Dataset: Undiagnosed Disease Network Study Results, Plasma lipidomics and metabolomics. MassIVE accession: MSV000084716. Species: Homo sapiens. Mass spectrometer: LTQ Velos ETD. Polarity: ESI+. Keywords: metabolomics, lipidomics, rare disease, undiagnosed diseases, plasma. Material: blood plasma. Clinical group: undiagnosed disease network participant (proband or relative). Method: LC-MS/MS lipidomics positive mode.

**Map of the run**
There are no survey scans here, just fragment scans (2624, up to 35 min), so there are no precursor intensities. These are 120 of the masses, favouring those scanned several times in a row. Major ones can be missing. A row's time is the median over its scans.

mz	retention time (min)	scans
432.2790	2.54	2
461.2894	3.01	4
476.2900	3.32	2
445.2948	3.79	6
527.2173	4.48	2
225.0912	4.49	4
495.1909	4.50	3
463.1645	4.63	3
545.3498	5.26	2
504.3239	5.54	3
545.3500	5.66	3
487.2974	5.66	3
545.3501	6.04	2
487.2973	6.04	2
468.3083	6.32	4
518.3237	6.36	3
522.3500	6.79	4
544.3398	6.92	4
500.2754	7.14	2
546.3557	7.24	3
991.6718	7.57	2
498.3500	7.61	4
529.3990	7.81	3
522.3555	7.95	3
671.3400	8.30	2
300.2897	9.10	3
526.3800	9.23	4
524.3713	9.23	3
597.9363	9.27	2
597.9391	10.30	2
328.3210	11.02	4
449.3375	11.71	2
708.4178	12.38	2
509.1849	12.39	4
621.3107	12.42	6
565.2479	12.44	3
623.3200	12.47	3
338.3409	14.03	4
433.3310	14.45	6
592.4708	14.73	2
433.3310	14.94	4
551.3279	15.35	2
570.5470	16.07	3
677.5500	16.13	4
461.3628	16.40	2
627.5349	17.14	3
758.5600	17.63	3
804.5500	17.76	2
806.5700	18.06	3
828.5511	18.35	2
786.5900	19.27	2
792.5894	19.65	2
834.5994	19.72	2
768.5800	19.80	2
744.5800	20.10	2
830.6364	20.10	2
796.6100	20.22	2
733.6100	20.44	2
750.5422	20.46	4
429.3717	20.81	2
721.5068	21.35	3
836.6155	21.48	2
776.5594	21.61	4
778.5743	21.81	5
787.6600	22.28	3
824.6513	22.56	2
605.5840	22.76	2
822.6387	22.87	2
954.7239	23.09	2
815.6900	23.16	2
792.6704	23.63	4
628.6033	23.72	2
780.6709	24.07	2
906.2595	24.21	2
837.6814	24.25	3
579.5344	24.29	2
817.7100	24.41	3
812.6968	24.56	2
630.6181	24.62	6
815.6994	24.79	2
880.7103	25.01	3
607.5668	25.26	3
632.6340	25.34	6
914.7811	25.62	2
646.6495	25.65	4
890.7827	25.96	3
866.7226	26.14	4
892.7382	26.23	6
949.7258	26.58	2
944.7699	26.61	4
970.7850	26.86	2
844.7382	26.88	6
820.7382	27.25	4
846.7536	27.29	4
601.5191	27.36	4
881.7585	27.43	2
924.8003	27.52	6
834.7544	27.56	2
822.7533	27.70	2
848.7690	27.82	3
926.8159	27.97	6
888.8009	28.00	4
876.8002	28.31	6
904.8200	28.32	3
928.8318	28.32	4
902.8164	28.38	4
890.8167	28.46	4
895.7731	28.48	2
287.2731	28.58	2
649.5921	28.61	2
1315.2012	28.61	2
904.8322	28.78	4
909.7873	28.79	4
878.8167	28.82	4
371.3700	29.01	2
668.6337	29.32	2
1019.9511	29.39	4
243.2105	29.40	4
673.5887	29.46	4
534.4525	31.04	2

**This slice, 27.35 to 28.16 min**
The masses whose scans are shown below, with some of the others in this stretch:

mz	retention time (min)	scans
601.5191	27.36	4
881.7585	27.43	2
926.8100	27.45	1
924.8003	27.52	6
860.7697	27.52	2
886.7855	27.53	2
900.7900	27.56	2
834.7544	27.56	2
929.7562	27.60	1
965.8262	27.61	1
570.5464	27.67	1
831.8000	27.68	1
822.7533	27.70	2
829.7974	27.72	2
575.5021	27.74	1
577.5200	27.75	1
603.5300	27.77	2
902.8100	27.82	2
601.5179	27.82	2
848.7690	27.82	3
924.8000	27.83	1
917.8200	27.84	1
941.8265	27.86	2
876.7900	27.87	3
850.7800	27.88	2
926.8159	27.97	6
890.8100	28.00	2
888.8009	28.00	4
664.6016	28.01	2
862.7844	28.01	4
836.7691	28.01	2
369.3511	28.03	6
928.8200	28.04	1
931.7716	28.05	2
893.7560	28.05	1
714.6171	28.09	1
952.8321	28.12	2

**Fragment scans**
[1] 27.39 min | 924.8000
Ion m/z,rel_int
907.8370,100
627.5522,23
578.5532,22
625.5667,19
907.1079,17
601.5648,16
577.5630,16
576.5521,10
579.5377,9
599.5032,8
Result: The ion is C59H106NO6+. Some main peaks are unassigned, so the spectrum may be mixed.

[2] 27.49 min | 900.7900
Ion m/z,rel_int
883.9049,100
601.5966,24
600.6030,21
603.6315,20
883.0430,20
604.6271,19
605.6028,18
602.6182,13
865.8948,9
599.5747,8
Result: Best ion formula, uncertain: C57H104NO6+. What was isolated is the M+2 isotope of that ion.

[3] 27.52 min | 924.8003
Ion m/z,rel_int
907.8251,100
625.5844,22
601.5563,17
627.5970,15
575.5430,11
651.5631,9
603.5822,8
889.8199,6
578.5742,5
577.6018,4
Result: Best ion formula, uncertain: C59H106NO6+. Some main peaks are unassigned, so the spectrum may be mixed.

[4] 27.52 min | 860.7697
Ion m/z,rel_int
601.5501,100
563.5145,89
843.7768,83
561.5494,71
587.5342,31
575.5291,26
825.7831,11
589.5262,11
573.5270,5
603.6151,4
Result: Best ion formula, uncertain: C54H102NO6+. A better scan would help confirm this.

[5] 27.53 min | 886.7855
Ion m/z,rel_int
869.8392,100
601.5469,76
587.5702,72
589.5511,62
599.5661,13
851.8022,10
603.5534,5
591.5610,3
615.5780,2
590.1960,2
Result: The ion is C56H104NO6+. A better scan would help confirm this. Some main peaks are unassigned, so the spectrum may be mixed.

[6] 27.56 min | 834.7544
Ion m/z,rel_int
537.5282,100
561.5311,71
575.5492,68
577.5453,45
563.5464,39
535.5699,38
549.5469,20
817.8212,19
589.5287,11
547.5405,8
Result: Best ion formula, uncertain: C52H100NO6+.

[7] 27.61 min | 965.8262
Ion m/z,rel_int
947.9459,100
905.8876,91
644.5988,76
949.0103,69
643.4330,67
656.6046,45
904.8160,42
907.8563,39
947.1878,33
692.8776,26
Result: Best ion formula, uncertain: C61H109N2O6+. Another ion of the same compound would help confirm this.

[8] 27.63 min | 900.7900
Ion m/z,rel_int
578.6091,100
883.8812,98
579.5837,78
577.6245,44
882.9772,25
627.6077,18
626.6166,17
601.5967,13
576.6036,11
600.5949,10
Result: Best ion formula, uncertain: C57H104NO6+. What was isolated is the M+2 isotope of that ion.

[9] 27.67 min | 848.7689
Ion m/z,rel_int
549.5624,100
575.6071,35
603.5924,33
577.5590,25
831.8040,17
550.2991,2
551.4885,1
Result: Best ion formula, uncertain: C53H102NO6+.

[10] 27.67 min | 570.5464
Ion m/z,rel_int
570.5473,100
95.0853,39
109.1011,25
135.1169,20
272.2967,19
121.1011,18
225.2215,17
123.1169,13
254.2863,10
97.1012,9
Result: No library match. Candidate ion formulas, none certain: C35H72NO4+ 0.48. Low-mass fragments fit 135.1169 C10H15+, 123.1169 C9H15+, 121.1011 C9H13+, 109.1011 C8H13+, 97.1012 C7H13+, 95.0853 C7H11+.

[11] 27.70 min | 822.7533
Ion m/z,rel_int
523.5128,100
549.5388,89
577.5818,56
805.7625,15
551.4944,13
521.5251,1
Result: Best ion formula, uncertain: C51H100NO6+.

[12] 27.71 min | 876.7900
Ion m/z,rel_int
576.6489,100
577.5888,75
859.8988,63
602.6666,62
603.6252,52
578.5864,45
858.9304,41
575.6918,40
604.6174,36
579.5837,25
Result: Best ion formula, uncertain: C55H104NO6+. What was isolated is the M+2 isotope of that ion.

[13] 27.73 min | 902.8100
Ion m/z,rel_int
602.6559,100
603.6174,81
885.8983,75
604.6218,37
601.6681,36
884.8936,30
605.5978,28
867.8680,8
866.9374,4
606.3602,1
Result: Best ion formula, uncertain: C57H106NO6+. What was isolated is the M+2 isotope of that ion.

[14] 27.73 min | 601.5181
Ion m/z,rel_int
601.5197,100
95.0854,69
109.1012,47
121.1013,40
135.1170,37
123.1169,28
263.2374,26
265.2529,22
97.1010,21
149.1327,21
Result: Best ion formula, uncertain: C39H69O4+. (p = 0.85).
Fragment ions:
  601.5197 precursor
  265.2529 C18H33O+
  263.2374 C18H31O+
  149.1327 C11H17+
  135.1170 C10H15+
  123.1169 C9H15+
  121.1013 C9H13+
  109.1012 C8H13+
  97.1010 C7H13+
  95.0854 C7H11+

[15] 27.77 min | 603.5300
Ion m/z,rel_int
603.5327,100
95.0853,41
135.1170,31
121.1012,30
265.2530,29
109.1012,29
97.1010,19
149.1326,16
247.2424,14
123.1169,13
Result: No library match. Formula: undetermined. Low-mass fragments fit 149.1326 C11H17+, 135.1170 C10H15+, 123.1169 C9H15+, 121.1012 C9H13+, 109.1012 C8H13+, 97.1010 C7H13+, 95.0853 C7H11+.

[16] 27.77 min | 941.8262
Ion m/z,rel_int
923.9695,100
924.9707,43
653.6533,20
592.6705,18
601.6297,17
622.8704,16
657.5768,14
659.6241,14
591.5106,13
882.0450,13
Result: Best ion formula, uncertain: C59H109N2O6+. Another ion of the same compound would help confirm this.

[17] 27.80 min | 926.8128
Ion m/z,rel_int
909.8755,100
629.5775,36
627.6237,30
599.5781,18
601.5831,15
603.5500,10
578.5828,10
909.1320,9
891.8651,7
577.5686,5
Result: Best ion formula, uncertain: C59H108NO6+. A better scan would help confirm this.

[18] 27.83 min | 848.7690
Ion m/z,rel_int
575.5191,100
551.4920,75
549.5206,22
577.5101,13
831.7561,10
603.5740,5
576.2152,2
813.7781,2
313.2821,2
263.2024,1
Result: The ion is C53H102NO6+.

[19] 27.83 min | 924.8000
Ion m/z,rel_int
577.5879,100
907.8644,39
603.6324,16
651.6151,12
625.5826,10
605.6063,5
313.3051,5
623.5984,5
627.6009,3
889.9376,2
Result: Best ion formula, uncertain: C59H106NO6+.

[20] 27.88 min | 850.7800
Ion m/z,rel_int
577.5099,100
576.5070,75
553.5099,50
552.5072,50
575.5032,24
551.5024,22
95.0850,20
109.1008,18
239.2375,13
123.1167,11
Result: The ion is C53H102NO6+. What was isolated is the M+2 isotope of that ion.

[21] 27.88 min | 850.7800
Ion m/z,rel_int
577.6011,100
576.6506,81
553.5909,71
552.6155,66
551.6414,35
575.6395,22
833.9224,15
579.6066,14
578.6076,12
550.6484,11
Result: Best ion formula, uncertain: C53H102NO6+. What was isolated is the M+2 isotope of that ion.

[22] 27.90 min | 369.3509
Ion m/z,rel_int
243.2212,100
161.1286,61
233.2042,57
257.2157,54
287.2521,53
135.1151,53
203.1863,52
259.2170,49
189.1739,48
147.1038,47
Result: Best ion formula, uncertain: C27H45+. A better scan would help confirm this. Some main peaks are unassigned, so the spectrum may be mixed.

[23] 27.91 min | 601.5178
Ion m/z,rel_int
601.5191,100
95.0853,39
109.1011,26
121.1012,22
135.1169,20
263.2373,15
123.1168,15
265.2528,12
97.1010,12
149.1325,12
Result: Ion C39H69O4+, likely [M+H-H2O]+ of C39H70O5; structure open. (p = 0.85).
Fragment ions:
  601.5191 precursor
  265.2528 C18H33O+
  263.2373 C18H31O+
  149.1325 C11H17+
  135.1169 C10H15+
  123.1168 C9H15+
  121.1012 C9H13+
  109.1011 C8H13+
  97.1010 C7H13+
  95.0853 C7H11+

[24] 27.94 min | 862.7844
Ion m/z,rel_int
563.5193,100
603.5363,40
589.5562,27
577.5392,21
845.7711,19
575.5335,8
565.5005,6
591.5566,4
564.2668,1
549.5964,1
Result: Best ion formula, uncertain: C54H104NO6+.

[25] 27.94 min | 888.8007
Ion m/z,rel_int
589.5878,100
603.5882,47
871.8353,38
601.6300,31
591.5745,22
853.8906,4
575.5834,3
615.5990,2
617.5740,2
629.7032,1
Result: The ion is C56H106NO6+. A better scan would help confirm this.

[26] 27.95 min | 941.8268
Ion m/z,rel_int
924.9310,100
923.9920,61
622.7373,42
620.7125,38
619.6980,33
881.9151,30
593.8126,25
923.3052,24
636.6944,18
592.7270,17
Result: Best ion formula, uncertain: C59H109N2O6+. Another ion of the same compound would help confirm this.

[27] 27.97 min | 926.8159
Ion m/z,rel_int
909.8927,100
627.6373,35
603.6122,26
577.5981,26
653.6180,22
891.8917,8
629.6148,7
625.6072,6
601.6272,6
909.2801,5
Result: Best ion formula, uncertain: C59H108NO6+.

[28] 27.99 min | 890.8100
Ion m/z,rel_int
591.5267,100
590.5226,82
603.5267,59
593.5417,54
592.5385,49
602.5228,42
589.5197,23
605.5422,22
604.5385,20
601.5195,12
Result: Best ion formula, uncertain: C56H106NO6+. What was isolated is the M+2 isotope of that ion.

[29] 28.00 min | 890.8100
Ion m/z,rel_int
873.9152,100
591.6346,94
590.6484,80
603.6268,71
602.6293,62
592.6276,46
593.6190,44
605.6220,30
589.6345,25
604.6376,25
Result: Best ion formula, uncertain: C56H106NO6+. What was isolated is the M+2 isotope of that ion.

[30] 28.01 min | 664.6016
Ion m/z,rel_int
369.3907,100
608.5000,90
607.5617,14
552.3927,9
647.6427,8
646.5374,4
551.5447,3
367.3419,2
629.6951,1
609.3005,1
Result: Reads as inorganic or metal-containing ion. (p = 0.80)

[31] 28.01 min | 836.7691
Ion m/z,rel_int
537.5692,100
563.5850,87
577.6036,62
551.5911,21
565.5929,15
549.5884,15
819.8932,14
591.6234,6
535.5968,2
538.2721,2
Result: Best ion formula, uncertain: C52H102NO6+. A better scan would help confirm this.

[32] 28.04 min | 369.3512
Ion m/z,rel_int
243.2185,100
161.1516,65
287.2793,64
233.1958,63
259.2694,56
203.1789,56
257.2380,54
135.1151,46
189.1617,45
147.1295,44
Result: Best ion formula, uncertain: C27H45+. A better scan would help confirm this. Some main peaks are unassigned, so the spectrum may be mixed.

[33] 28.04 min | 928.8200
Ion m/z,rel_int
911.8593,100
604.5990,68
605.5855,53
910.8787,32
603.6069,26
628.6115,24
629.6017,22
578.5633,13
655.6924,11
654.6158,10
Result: Best ion formula, uncertain: C59H108NO6+. What was isolated is the M+2 isotope of that ion.

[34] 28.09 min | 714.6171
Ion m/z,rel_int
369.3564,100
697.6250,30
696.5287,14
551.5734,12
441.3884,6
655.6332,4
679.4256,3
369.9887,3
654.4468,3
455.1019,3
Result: Best ion formula, uncertain: C49H80NO2+. Some main peaks are unassigned, so the spectrum may be mixed.

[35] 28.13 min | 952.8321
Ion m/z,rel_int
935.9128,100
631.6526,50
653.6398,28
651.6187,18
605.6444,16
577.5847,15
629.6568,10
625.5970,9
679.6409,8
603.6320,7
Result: Best ion formula, uncertain: C61H110NO6+. A better scan would help confirm this.

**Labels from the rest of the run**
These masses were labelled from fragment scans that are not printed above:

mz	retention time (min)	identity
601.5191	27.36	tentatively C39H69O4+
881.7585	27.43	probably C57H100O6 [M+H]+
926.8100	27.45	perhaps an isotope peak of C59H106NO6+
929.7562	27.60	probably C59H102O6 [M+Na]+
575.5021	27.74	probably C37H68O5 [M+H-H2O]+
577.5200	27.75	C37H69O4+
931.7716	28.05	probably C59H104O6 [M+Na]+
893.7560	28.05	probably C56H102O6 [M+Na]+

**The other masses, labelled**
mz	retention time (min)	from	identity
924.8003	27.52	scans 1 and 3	probably C59H106NO6+ (the spectrum may be mixed)
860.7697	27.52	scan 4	tentatively C54H102NO6+
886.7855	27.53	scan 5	probably C56H104NO6+ (the spectrum may be mixed)
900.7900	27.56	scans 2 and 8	perhaps an isotope peak of C57H104NO6+
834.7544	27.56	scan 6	tentatively C52H100NO6+
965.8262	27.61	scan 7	tentatively C61H109N2O6+
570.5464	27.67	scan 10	unknown
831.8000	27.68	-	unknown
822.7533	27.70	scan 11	tentatively C51H100NO6+
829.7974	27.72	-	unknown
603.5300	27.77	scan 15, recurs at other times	unknown (perhaps background, or a peak's tail)
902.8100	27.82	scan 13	perhaps an isotope peak of C57H106NO6+
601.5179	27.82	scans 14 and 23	probably C39H70O5 [M+H-H2O]+
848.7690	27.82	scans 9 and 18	tentatively C53H102NO6+
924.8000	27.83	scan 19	tentatively C59H106NO6+
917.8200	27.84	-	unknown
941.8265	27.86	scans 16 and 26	tentatively C59H109N2O6+
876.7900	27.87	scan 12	perhaps an isotope peak of C55H104NO6+
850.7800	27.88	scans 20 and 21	perhaps an isotope peak of C53H102NO6+
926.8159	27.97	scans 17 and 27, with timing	probably [M+NH4]+ of the molecule that gives 931.7716 (C59H104O6)
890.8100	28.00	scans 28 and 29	perhaps an isotope peak of C56H106NO6+
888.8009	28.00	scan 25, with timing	probably [M+NH4]+ of the molecule that gives 893.7560 (C56H102O6)
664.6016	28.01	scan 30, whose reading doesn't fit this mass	unknown
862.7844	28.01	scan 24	tentatively C54H104NO6+
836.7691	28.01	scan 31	tentatively C52H102NO6+
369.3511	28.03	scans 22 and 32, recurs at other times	tentatively C27H45+ (the spectrum may be mixed) (perhaps background, or a peak's tail)
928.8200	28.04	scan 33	perhaps an isotope peak of C59H108NO6+
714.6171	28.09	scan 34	tentatively C49H80NO2+ (the spectrum may be mixed)
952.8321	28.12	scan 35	tentatively C61H110NO6+

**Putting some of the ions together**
- At 28.05 min, 2 masses probably come from one molecule, C59H104O6: 931.7716 [M+Na]+ and 926.8159 [M+NH4]+.
- At 28.05 min, 2 masses probably come from one molecule, C56H102O6: 893.7560 [M+Na]+ and 888.8009 [M+NH4]+.